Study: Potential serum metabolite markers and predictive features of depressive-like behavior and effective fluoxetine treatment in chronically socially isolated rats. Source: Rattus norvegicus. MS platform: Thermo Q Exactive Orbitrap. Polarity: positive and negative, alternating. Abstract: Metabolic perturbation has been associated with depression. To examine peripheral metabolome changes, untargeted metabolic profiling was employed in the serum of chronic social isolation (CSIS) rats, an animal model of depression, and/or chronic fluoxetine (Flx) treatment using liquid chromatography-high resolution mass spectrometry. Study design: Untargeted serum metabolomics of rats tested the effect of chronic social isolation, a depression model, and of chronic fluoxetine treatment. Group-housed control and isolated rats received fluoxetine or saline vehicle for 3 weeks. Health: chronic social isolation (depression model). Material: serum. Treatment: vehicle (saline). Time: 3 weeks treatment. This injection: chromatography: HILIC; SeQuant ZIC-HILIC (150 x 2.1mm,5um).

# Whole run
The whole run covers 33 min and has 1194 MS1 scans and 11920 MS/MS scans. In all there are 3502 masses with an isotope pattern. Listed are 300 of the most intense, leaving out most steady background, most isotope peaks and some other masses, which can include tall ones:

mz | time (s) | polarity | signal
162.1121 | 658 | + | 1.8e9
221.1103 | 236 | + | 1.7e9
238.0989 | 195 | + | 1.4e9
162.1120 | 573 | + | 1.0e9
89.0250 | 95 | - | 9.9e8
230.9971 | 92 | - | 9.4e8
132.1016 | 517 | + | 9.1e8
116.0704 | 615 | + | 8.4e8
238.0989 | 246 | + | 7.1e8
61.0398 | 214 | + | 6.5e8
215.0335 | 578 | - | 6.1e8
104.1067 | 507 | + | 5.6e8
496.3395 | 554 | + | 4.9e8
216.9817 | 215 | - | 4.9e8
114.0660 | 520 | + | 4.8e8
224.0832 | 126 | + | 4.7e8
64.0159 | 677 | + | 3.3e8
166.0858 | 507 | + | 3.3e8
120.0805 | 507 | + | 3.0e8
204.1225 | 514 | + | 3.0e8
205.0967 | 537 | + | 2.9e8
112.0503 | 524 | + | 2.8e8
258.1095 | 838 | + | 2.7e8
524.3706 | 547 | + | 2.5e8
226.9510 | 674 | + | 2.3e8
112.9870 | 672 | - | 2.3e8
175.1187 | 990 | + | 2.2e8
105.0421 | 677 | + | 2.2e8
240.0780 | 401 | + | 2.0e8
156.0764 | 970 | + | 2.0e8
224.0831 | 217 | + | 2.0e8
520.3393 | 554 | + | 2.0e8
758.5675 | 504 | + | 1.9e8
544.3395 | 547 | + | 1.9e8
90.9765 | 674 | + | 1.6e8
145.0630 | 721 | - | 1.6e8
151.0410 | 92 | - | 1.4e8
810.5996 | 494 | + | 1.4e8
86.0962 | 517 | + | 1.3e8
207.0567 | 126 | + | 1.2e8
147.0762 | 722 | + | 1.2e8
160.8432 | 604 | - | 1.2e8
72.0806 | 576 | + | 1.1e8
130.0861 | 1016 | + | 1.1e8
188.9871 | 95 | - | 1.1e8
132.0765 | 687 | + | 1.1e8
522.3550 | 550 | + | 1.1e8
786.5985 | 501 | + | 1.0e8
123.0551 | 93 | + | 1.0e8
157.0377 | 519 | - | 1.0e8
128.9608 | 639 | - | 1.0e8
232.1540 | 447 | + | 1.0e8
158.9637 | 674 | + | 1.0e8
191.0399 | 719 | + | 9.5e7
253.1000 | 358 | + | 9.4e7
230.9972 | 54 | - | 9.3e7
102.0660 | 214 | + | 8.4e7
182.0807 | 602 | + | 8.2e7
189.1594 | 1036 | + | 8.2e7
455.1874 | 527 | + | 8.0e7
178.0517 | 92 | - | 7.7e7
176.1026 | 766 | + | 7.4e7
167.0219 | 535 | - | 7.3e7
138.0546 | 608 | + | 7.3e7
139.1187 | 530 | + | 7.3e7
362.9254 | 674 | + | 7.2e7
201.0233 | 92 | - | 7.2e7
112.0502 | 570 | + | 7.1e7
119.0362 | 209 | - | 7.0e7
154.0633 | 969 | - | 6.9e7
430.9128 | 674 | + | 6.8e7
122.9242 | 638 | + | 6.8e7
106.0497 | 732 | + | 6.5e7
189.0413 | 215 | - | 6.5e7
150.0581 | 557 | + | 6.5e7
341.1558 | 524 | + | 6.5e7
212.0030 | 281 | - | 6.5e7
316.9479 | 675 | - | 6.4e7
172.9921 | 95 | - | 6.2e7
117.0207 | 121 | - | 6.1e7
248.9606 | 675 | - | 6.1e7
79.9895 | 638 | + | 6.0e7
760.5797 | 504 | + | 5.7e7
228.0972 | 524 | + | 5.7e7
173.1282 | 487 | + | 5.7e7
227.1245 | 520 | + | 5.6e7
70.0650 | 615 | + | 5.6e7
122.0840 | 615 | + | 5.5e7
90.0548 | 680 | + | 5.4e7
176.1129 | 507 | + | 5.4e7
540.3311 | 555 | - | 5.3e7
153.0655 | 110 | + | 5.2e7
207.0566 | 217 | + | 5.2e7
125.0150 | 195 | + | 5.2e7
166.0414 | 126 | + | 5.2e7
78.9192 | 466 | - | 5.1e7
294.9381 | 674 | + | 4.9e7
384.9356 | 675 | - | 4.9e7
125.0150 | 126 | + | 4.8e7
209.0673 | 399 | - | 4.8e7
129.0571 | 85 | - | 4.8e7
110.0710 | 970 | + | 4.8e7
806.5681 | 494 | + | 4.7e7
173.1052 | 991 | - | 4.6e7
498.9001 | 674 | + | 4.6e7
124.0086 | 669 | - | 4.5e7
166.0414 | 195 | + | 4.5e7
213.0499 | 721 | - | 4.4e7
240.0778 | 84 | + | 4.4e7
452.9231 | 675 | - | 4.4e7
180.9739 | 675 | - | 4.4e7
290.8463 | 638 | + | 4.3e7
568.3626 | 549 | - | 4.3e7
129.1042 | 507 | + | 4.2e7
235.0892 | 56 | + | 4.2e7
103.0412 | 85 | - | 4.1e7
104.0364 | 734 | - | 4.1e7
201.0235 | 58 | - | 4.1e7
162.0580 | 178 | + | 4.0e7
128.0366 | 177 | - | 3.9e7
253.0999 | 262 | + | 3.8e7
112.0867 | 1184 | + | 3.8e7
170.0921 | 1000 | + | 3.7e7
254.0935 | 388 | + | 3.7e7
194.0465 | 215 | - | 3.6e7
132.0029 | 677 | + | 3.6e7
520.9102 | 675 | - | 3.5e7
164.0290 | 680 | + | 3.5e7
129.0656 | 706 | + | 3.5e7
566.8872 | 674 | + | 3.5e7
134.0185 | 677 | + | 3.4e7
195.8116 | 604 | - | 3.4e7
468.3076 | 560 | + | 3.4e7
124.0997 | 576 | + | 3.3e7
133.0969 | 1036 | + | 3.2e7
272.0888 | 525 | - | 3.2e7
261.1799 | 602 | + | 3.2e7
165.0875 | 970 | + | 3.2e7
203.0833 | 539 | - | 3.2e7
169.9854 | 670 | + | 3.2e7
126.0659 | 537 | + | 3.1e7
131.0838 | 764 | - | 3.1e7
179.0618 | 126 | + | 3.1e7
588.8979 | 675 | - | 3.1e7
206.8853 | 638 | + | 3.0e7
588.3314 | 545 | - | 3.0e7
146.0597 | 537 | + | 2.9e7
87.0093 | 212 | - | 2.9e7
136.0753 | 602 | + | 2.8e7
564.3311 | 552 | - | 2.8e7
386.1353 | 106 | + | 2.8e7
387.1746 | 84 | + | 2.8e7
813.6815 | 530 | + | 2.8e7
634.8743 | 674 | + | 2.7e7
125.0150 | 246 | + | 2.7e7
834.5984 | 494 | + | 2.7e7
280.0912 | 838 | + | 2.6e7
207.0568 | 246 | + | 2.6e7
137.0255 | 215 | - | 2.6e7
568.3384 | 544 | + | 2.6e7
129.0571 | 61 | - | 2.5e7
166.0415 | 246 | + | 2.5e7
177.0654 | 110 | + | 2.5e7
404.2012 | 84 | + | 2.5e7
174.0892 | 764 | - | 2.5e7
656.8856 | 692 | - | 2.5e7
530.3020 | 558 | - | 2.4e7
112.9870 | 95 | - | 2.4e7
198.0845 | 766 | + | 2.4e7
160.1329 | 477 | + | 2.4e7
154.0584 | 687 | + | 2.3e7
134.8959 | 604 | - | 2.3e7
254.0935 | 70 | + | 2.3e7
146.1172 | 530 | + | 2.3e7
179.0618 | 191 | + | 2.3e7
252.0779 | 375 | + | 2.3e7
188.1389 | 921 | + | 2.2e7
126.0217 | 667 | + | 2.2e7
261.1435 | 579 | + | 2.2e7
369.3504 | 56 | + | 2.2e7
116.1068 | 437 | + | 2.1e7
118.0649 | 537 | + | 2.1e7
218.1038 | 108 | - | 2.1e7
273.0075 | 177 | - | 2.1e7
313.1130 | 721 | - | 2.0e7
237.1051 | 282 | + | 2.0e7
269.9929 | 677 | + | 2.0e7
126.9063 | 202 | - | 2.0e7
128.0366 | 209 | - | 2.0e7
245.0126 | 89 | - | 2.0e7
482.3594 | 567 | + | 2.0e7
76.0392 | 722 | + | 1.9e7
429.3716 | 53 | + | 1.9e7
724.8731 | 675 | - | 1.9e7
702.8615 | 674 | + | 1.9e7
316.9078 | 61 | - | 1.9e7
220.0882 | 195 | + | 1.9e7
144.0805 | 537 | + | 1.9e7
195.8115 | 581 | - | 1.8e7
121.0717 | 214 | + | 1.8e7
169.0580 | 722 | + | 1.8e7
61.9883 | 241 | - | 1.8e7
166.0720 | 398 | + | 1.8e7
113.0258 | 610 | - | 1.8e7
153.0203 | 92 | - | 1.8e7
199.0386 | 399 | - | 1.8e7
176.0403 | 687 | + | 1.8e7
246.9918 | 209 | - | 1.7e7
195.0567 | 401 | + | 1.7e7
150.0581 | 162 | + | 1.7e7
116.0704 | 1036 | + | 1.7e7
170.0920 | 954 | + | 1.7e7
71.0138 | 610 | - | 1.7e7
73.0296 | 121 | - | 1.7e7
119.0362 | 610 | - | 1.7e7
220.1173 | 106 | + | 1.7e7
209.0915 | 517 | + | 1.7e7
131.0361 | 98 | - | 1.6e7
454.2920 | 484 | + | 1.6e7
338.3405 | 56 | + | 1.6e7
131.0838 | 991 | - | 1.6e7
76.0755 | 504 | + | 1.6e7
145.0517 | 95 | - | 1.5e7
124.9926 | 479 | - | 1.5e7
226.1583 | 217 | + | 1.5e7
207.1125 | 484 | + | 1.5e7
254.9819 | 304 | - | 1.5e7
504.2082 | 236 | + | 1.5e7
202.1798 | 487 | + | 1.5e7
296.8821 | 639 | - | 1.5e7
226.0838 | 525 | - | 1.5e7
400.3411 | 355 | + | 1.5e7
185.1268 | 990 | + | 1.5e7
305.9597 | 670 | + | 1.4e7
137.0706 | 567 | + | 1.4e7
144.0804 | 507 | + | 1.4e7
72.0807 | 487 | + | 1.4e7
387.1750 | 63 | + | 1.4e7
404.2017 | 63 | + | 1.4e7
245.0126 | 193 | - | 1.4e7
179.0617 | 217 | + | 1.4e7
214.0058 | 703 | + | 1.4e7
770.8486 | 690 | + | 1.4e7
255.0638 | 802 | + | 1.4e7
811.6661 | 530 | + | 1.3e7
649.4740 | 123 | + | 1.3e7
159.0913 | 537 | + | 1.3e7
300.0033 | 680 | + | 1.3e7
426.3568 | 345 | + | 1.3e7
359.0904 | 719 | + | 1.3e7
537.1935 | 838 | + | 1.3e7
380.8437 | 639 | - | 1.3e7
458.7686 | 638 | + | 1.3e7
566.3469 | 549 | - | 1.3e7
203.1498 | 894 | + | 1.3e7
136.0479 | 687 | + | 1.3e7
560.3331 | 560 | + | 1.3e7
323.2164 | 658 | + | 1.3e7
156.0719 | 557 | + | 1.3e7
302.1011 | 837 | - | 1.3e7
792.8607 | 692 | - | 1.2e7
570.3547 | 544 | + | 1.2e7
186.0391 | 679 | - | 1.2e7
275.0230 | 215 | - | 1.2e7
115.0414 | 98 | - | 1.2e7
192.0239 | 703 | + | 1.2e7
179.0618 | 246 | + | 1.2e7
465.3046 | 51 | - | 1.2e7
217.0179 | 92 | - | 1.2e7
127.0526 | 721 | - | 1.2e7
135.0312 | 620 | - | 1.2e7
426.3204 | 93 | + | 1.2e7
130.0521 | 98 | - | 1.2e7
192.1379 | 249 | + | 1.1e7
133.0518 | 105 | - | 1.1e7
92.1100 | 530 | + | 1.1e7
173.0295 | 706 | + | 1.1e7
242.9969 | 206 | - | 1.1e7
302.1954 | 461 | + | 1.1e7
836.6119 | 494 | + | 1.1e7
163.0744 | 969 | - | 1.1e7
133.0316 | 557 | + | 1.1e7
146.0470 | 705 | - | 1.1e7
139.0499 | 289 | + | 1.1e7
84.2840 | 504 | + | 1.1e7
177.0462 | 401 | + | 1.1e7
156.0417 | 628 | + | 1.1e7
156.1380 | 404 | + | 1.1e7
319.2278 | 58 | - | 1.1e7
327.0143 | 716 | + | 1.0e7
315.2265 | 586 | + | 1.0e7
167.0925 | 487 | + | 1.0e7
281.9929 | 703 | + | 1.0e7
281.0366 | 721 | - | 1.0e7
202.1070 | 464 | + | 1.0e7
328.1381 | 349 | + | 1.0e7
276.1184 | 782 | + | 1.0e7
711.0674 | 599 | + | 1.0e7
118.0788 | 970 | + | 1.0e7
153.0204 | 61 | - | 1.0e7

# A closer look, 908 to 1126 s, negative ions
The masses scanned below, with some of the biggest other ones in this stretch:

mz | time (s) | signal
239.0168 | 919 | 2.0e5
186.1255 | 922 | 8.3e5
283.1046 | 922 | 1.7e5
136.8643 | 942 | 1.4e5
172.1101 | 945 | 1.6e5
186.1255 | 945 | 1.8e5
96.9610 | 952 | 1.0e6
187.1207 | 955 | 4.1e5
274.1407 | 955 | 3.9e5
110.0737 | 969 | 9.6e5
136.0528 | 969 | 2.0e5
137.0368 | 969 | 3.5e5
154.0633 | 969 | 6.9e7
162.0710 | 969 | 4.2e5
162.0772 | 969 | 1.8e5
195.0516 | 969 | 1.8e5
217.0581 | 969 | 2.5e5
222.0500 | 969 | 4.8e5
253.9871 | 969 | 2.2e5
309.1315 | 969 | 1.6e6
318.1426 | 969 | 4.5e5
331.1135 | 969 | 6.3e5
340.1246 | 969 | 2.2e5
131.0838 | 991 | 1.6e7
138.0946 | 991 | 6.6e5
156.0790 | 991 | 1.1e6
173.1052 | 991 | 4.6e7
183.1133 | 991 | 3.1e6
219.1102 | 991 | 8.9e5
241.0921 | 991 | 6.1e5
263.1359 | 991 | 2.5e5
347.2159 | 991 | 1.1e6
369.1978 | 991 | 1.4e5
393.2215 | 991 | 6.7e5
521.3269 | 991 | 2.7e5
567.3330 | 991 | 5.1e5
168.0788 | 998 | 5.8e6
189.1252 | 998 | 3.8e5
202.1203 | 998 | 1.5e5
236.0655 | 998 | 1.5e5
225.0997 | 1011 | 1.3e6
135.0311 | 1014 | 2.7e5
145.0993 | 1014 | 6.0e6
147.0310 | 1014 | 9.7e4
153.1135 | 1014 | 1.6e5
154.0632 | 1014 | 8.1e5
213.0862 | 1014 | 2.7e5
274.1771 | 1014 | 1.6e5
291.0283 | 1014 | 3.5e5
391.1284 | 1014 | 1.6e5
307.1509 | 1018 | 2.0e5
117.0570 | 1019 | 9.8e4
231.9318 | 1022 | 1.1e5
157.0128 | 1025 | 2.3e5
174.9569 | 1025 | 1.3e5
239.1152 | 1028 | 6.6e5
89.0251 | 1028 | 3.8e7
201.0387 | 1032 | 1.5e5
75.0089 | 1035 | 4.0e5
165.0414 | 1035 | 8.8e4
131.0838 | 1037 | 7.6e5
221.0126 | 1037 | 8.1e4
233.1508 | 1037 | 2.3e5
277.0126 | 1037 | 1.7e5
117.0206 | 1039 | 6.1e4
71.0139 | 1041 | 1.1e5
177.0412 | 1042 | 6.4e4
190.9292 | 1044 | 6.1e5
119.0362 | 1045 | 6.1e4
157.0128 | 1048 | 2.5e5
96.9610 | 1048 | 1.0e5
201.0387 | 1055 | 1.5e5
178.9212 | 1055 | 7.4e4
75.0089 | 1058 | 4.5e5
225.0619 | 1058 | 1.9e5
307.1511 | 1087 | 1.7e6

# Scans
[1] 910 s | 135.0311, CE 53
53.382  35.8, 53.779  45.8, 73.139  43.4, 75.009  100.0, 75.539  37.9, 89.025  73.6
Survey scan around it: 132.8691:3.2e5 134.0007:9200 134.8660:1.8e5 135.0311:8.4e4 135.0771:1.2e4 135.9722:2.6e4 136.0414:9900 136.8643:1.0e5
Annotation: Tentative composition C5H3N4O-. A better scan would help confirm this. The spectrum may be mixed.

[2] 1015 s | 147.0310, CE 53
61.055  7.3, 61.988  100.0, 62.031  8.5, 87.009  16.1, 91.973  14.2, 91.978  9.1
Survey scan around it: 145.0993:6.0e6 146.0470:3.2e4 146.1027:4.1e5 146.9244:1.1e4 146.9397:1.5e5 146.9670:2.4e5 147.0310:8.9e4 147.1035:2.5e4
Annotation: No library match. Formula: undetermined. The spectrum may be mixed.

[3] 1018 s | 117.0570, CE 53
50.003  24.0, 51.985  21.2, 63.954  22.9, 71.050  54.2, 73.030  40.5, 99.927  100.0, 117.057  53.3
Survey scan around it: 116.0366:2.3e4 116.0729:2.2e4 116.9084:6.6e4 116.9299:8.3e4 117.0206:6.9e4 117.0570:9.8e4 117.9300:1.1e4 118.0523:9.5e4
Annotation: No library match. Formula: undetermined. The spectrum may be mixed.

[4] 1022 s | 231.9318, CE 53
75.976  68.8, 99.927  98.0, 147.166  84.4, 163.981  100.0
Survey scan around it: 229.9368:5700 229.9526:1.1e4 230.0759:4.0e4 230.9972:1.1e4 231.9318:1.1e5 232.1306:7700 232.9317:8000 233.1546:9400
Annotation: Likely inorganic or metal-containing ion.

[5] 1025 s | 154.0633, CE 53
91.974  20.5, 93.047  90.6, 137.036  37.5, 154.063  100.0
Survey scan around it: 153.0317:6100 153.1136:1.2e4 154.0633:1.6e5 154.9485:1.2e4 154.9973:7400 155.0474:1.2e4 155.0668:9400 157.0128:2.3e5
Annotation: Tentative composition C6H8N3O2-.
Peak assignments: 154.063 C6H8N3O2- precursor; 137.036 C6H5N2O2- loss of NH3; 93.047 C5H5N2- loss of CH3NO2

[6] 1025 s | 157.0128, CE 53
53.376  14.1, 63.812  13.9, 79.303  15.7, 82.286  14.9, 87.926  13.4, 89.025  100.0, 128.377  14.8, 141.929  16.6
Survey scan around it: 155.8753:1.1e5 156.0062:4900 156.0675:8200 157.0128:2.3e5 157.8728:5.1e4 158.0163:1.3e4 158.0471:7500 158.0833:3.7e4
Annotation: Tentative composition C5H2N4NaO-. Another ion of the same compound would help confirm this. Much of the strong signal is not assigned to this ion.

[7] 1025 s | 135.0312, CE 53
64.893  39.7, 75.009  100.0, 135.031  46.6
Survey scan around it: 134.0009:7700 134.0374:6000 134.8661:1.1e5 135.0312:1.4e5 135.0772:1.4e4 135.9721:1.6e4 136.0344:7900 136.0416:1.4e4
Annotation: Tentative composition C5H3N4O-. A better scan would help confirm this.

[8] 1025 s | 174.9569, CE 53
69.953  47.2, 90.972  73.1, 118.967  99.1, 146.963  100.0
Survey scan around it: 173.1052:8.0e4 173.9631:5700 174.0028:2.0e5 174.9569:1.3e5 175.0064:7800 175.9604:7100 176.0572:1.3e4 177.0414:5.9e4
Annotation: Likely inorganic or metal-containing ion. A better scan would help confirm this.

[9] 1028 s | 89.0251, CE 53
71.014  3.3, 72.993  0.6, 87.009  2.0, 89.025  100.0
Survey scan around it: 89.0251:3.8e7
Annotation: C3H5O3-; most likely C3H6O3 as [M-H]-. No structure assigned.
Structure candidates for C3H6O3 [M-H]-, most likely first: 0.17 Lactic acid, CC(O)C(=O)O; 0.08 1,1-dihydroxypropan-2-one, CC(=O)C(O)O; 0.06 Dihydroxyacetone, O=C(CO)CO; 0.05 prop-2-ene-1,1,2-triol, C=C(O)C(O)O; 0.04 3,3-dihydroxypropanal, O=CCC(O)O; 0.60 none of these
Peak assignments: 89.025 C3H5O3- precursor; 72.993 C2HO3- loss of CH4; 71.014 C3H3O2- loss of H2O

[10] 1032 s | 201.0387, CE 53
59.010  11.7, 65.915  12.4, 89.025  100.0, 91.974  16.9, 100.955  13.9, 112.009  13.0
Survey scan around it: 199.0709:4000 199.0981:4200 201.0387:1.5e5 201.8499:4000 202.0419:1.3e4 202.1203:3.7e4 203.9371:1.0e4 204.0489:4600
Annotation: Tentative composition C7H6N4NaO2-. Another ion of the same compound would help confirm this.

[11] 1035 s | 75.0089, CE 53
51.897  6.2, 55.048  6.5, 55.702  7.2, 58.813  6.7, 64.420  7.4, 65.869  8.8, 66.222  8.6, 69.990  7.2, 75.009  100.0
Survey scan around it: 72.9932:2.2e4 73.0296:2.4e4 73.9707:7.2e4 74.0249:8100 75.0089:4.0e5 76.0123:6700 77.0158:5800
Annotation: The ion is C2H3O3-. A better scan would help confirm this.

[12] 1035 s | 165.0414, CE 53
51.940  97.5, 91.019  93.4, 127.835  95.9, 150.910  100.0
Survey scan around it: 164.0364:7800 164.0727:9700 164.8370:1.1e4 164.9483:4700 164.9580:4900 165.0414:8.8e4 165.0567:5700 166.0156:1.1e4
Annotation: Tentative composition C6H5N4O2-. Much of the strong signal is not assigned to this ion.

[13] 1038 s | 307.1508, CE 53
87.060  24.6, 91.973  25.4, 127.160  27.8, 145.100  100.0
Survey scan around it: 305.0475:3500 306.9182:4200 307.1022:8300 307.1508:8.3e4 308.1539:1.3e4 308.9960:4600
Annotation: Tentative composition C12H23N2O7-. A better scan would help confirm this. Much of the strong signal is not assigned to this ion.

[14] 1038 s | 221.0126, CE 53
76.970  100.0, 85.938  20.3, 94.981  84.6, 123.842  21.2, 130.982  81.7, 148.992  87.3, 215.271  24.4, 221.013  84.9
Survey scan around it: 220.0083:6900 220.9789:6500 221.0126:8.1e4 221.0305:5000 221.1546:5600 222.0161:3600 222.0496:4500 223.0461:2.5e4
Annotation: Likely inorganic or metal-containing ion.

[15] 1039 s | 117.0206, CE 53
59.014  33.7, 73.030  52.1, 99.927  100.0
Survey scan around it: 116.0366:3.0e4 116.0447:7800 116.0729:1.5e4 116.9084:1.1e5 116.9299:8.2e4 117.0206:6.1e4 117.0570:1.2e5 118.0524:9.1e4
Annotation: Tentative composition C5HN4-. Another ion of the same compound would help confirm this. The spectrum may be mixed.

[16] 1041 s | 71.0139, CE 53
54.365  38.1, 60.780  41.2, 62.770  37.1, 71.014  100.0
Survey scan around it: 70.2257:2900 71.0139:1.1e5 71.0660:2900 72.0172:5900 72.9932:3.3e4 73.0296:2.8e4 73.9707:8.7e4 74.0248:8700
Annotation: Tentative composition C3H3O2-. Another ion of the same compound would help confirm this. Much of the strong signal is not assigned to this ion.

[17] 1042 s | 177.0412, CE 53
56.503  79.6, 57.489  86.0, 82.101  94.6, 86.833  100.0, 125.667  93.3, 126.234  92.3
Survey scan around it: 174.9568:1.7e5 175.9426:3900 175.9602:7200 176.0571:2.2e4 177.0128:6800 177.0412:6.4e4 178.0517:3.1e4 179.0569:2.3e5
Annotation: Tentative composition C7H5N4O2-. Another ion of the same compound would help confirm this. Much of the strong signal is not assigned to this ion.

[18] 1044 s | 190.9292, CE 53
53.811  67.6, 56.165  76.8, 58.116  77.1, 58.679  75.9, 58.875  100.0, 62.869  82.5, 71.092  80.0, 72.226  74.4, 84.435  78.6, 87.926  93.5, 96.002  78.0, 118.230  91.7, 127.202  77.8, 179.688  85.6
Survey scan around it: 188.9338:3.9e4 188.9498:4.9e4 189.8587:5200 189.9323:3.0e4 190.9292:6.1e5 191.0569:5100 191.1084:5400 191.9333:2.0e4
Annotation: Likely inorganic or metal-containing ion. A better scan would help confirm this.

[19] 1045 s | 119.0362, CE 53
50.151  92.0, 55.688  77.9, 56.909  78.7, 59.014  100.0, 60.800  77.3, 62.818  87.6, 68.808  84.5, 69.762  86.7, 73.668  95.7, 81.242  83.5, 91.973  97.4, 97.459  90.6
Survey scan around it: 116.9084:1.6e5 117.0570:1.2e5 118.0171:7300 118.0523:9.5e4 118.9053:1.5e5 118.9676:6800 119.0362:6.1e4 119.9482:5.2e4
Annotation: Tentative composition C5H3N4-. Much of the strong signal is not assigned to this ion. The spectrum may be mixed.

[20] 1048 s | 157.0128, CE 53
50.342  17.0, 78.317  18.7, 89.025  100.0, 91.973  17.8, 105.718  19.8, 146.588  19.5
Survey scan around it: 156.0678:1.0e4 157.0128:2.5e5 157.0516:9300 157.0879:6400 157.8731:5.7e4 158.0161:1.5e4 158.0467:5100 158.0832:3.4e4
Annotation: Tentative composition C5H2N4NaO-. Another ion of the same compound would help confirm this. Much of the strong signal is not assigned to this ion.

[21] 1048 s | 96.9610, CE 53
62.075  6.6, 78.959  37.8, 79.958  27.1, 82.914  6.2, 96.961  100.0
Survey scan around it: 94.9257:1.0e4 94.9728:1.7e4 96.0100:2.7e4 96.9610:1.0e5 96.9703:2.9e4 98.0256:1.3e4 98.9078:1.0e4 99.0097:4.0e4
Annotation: Likely inorganic or metal-containing ion. A better scan would help confirm this.

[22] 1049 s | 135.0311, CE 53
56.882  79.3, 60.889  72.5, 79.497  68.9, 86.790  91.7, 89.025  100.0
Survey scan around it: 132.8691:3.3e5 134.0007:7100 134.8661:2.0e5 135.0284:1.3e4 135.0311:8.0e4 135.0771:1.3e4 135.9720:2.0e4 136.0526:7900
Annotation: Tentative composition C5H3N4O-. A better scan would help confirm this. The spectrum may be mixed.

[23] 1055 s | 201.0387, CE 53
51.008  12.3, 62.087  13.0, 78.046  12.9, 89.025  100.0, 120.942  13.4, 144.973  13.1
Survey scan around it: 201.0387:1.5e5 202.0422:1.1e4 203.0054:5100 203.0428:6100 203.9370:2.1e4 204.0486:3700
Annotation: Tentative composition C7H6N4NaO2-. Another ion of the same compound would help confirm this.

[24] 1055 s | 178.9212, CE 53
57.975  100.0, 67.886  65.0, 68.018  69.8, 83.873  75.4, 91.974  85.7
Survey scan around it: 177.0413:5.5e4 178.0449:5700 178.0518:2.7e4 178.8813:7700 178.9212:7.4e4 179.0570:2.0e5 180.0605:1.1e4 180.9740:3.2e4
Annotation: Likely inorganic or metal-containing ion. The spectrum may be mixed.

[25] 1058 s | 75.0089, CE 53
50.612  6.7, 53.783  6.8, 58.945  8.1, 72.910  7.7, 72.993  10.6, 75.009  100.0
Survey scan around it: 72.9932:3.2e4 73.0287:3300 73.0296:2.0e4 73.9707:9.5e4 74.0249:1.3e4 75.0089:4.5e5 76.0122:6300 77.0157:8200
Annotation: Tentative composition C2H3O3-.

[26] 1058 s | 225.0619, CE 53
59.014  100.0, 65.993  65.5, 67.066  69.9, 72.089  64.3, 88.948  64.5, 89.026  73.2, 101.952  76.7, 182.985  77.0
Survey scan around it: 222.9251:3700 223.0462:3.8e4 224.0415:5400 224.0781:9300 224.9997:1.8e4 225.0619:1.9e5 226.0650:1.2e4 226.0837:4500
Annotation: Tentative composition C8H9N4O4-. Another ion of the same compound would help confirm this. Much of the strong signal is not assigned to this ion.

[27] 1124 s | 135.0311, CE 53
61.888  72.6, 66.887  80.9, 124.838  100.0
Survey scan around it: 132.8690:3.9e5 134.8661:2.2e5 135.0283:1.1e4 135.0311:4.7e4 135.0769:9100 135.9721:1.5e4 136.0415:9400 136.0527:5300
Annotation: The ion is C5H3N4O-. The spectrum may be mixed.

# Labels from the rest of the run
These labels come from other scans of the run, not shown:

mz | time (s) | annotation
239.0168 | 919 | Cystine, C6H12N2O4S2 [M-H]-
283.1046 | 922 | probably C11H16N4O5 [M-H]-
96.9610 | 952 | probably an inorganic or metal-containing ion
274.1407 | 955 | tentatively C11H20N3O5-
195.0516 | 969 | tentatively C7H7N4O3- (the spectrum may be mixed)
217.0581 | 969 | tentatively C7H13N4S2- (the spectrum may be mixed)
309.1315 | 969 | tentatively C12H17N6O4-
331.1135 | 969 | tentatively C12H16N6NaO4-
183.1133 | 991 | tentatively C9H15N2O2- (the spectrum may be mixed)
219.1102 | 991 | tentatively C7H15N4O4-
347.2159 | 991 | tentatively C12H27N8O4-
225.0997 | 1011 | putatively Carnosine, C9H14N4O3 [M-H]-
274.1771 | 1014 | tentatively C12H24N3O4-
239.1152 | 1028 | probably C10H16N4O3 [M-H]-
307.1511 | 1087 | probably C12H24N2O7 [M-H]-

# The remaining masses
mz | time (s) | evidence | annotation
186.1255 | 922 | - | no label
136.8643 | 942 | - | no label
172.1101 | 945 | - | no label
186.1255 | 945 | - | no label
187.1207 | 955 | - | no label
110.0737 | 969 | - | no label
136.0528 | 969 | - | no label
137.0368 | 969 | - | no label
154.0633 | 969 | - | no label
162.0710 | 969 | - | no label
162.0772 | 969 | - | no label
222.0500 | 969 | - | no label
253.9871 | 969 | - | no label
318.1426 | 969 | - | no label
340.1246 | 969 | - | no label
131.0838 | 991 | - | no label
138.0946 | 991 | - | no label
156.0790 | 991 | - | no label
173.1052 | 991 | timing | probably [M-H]- of the molecule that gives 219.1102 (tentatively C6H14N4O2)
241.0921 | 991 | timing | probably [M-H+HCOONa]- of the molecule that gives 219.1102 (tentatively C6H14N4O2)
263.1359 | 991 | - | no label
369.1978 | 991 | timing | probably [M+Na-2H]- of the molecule that gives 347.2159 (tentatively C12H28N8O4)
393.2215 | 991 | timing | probably [M+HCOO]- of the molecule that gives 347.2159 (tentatively C12H28N8O4)
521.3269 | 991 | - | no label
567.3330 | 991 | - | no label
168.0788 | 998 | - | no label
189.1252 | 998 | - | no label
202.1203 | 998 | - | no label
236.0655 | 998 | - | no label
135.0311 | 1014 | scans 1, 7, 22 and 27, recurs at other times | tentatively C5H3N4O- (the spectrum may be mixed) (perhaps background, or a peak's tail)
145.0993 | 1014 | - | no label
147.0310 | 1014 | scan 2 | no label
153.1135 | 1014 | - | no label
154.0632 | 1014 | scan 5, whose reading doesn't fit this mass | no label
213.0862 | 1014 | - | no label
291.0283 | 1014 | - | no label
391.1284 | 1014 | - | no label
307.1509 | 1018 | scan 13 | tentatively C12H23N2O7- (the spectrum may be mixed)
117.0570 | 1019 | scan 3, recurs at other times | no label (perhaps background, or a peak's tail)
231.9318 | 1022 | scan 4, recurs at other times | probably an inorganic or metal-containing ion (perhaps background, or a peak's tail)
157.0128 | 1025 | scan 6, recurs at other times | tentatively C5H2N4NaO- (the spectrum may be mixed) (perhaps background, or a peak's tail)
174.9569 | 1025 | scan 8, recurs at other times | probably an inorganic or metal-containing ion (perhaps background, or a peak's tail)
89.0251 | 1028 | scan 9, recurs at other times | probably C3H6O3 [M-H]- (perhaps background, or a peak's tail)
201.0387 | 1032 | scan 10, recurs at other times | tentatively C7H6N4NaO2- (perhaps background, or a peak's tail)
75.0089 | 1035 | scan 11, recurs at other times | probably C2H3O3- (perhaps background, or a peak's tail)
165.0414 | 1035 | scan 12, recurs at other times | tentatively C6H5N4O2- (the spectrum may be mixed) (perhaps background, or a peak's tail)
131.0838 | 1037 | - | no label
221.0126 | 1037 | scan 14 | probably an inorganic or metal-containing ion
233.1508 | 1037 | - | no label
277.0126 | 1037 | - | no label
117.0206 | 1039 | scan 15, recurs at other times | tentatively C5HN4- (the spectrum may be mixed) (perhaps background, or a peak's tail)
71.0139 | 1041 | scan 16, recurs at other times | tentatively C3H3O2- (the spectrum may be mixed) (perhaps background, or a peak's tail)
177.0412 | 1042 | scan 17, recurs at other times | tentatively C7H5N4O2- (the spectrum may be mixed) (perhaps background, or a peak's tail)
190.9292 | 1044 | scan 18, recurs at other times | probably an inorganic or metal-containing ion (perhaps background, or a peak's tail)
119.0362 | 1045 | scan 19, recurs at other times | tentatively C5H3N4- (the spectrum may be mixed) (perhaps background, or a peak's tail)
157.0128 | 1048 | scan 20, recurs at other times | tentatively C5H2N4NaO- (the spectrum may be mixed) (perhaps background, or a peak's tail)
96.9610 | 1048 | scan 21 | probably an inorganic or metal-containing ion
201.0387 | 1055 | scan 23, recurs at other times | tentatively C7H6N4NaO2- (perhaps background, or a peak's tail)
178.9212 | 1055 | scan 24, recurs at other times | probably an inorganic or metal-containing ion (perhaps background, or a peak's tail)
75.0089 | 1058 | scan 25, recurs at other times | tentatively C2H3O3- (perhaps background, or a peak's tail)
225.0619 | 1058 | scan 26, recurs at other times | tentatively C8H9N4O4- (the spectrum may be mixed) (perhaps background, or a peak's tail)

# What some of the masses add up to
- At 991 s, 3 masses probably come from one molecule, C12H28N8O4: 347.2159 [M-H]-, 393.2215 [M+HCOO]- and 369.1978 [M+Na-2H]-.
- At 991 s, 3 masses probably come from one molecule, C6H14N4O2: 219.1102 [M+HCOO]-, 173.1052 [M-H]- and 241.0921 [M-H+HCOONa]-.